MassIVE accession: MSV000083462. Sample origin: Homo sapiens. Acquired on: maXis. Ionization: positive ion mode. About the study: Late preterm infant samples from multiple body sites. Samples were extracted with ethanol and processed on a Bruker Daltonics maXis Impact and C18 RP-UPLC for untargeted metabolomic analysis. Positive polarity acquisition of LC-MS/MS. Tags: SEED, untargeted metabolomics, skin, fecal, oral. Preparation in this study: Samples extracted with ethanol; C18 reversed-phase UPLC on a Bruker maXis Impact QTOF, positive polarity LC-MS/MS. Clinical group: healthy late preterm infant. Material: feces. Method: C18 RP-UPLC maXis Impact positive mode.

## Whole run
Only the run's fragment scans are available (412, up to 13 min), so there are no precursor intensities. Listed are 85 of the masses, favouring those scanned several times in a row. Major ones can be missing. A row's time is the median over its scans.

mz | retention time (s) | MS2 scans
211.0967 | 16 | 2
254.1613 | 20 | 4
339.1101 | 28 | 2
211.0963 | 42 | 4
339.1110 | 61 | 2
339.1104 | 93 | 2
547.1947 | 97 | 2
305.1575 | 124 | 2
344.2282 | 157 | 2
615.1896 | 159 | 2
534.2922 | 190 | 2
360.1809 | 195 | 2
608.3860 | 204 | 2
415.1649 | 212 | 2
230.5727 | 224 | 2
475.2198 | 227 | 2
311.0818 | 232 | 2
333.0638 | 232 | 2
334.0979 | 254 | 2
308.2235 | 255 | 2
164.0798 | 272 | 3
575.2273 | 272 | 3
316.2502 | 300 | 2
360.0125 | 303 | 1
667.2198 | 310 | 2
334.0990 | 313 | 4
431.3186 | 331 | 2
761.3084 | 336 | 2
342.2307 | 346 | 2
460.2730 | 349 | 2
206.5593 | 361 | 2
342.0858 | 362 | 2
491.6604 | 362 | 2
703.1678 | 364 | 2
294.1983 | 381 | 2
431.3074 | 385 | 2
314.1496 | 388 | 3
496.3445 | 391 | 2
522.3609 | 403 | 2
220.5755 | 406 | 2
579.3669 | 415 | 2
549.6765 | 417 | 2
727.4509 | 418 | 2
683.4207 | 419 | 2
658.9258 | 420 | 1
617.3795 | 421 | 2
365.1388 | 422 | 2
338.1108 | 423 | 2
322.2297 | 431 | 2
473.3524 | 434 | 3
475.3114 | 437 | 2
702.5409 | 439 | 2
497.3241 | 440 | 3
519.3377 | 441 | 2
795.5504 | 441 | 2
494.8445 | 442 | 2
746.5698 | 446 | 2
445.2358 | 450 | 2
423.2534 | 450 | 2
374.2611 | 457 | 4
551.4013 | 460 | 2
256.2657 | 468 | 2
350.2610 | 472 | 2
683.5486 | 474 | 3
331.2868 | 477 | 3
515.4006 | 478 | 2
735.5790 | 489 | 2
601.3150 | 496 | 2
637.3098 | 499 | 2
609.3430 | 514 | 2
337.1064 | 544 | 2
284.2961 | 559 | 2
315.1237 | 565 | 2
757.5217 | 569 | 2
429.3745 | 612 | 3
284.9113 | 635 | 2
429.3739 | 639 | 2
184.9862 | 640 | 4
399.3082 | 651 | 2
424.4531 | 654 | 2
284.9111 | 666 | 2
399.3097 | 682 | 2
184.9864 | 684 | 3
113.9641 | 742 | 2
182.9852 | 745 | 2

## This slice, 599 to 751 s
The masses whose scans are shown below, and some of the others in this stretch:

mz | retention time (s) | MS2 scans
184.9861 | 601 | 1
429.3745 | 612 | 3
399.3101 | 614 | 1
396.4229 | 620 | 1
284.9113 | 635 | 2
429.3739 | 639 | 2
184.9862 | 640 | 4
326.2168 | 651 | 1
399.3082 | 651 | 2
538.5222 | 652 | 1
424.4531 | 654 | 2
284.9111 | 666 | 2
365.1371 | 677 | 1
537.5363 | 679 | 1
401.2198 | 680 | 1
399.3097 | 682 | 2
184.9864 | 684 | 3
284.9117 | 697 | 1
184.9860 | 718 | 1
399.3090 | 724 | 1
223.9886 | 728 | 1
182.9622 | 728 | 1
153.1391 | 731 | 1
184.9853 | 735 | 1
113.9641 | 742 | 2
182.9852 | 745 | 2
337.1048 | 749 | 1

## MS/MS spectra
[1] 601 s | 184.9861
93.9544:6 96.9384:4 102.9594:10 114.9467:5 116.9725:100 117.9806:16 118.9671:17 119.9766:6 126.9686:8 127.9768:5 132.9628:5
Reads as inorganic or metal-containing ion. Confidence 0.80.

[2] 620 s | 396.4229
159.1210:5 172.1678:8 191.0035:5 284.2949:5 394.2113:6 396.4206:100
Ion formula C26H54NO+; adduct and structure open. A better scan would help confirm this.

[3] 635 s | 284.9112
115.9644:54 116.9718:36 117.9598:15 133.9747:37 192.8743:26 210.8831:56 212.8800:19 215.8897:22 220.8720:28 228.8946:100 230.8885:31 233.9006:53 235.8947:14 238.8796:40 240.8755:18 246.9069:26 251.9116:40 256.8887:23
Reads as inorganic or metal-containing ion. Confidence 0.80.

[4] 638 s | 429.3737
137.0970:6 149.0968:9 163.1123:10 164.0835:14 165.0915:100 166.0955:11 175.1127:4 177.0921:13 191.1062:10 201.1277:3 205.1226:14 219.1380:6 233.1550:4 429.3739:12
C29H49O2+; most likely C29H48O2 as [M+H]+. No structure assigned. Confidence 0.74.
Peaks: 137.0970 = C9H13O+; 149.0968 = C10H13O+; 163.1123 = C11H15O+; 165.0915 = C10H13O2+; 177.0921 = C11H13O2+; 191.1062 = C12H15O2+; 205.1226 = C13H17O2+; 219.1380 = C14H19O2+; 233.1550 = C15H21O2+; 429.3739 = precursor

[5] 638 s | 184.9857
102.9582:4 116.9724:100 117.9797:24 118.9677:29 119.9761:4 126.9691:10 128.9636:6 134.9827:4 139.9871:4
Reads as inorganic or metal-containing ion. Confidence 0.80.

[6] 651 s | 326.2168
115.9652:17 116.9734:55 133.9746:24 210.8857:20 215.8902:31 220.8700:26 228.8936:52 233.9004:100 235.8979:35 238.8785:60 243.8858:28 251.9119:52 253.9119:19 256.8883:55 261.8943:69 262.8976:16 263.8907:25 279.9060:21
Ion formula probably C14H32NO7+. The call may need more than this one scan. Much of the strong signal is not assigned to this ion.

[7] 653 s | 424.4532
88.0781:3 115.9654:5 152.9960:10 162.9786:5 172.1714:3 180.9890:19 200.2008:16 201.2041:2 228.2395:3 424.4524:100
Ion formula C28H58NO+; adduct and structure open. A better scan would help confirm this.

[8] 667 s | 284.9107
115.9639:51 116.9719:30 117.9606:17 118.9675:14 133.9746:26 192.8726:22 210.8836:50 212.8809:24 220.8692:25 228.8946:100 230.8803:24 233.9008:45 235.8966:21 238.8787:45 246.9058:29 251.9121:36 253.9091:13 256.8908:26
Reads as inorganic or metal-containing ion. Confidence 0.80.

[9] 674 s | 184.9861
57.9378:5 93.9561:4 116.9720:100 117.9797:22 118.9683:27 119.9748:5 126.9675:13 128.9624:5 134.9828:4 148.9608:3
Reads as inorganic or metal-containing ion. Confidence 0.80.

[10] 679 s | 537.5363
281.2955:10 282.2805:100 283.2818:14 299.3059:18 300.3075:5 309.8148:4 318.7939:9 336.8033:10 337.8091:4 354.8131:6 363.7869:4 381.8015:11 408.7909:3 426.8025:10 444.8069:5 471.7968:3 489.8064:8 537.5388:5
Tentatively N-[2-(hexadecanoylamino)ethyl]hexadecanamide, CCCCCCCCCCCCCCCC(=O)NCCNC(=O)CCCCCCCCCCCCCCC or a related isomer (C34H68N2O2, [M+H]+). Confidence 0.66. Likely class: Fatty Acyls.
Peaks: 281.2955 = C18H37N2+; 282.2805 = C18H36NO+; 299.3059 = C18H39N2O+; 537.5388 = precursor

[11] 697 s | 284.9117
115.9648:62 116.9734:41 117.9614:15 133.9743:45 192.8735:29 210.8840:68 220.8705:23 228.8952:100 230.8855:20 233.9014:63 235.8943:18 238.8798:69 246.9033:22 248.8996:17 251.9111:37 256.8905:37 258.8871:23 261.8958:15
Reads as inorganic or metal-containing ion. Confidence 0.80.

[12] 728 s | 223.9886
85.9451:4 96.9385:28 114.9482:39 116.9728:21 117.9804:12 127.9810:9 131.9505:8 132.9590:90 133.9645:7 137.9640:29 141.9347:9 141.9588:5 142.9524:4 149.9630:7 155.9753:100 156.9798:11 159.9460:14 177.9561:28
Reads as inorganic or metal-containing ion. Confidence 0.80.

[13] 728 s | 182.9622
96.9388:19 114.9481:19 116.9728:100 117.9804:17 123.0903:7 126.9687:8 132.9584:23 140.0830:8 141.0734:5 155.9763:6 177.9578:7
Reads as inorganic or metal-containing ion. Confidence 0.80.

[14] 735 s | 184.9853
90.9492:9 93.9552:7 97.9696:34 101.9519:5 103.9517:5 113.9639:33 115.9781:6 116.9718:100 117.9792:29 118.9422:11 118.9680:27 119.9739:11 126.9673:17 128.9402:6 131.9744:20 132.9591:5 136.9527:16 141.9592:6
Reads as inorganic or metal-containing ion. A better scan would help confirm this. Confidence 0.77.

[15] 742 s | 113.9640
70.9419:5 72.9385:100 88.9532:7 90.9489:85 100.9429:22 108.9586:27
Reads as inorganic or metal-containing ion. Confidence 0.80.

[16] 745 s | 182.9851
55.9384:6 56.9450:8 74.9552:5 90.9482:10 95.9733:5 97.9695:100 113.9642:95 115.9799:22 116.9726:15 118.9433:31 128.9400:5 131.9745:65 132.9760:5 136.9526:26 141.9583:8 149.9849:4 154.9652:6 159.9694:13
Reads as inorganic or metal-containing ion. Confidence 0.80.

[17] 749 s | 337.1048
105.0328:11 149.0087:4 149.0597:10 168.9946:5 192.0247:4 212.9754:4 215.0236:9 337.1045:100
Tentatively Diethylene glycol dibenzoate, O=C(OCCOCCOC(=O)c1ccccc1)c1ccccc1 or a related isomer (C18H18O5, [M+Na]+).

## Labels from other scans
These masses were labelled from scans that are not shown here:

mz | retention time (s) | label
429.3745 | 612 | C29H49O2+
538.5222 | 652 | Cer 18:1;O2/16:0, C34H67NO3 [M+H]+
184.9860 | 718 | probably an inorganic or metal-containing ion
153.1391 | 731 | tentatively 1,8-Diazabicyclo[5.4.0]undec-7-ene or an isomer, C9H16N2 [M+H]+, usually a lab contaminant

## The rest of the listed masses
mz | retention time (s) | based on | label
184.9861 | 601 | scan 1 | probably an inorganic or metal-containing ion
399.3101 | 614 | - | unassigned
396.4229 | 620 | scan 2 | probably C26H54NO+
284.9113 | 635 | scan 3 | probably an inorganic or metal-containing ion
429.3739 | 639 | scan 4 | probably C29H48O2 [M+H]+
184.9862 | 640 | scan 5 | probably an inorganic or metal-containing ion
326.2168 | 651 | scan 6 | tentatively C14H32NO7+ (the spectrum may be mixed)
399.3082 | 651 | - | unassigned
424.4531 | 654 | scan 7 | probably C28H58NO+
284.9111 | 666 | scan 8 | probably an inorganic or metal-containing ion
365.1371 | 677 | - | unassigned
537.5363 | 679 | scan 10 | tentatively N-[2-(hexadecanoylamino)ethyl]hexadecanamide or an isomer, C34H68N2O2 [M+H]+, usually a lab contaminant
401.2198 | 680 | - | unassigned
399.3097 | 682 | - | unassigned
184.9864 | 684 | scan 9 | probably an inorganic or metal-containing ion
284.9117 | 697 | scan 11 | probably an inorganic or metal-containing ion
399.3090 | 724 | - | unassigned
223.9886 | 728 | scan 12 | probably an inorganic or metal-containing ion
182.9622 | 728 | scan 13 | probably an inorganic or metal-containing ion
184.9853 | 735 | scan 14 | probably an inorganic or metal-containing ion
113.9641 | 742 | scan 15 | probably an inorganic or metal-containing ion
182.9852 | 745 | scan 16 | probably an inorganic or metal-containing ion
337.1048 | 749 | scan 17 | tentatively Diethylene glycol dibenzoate or an isomer, C18H18O5 [M+Na]+, usually a lab contaminant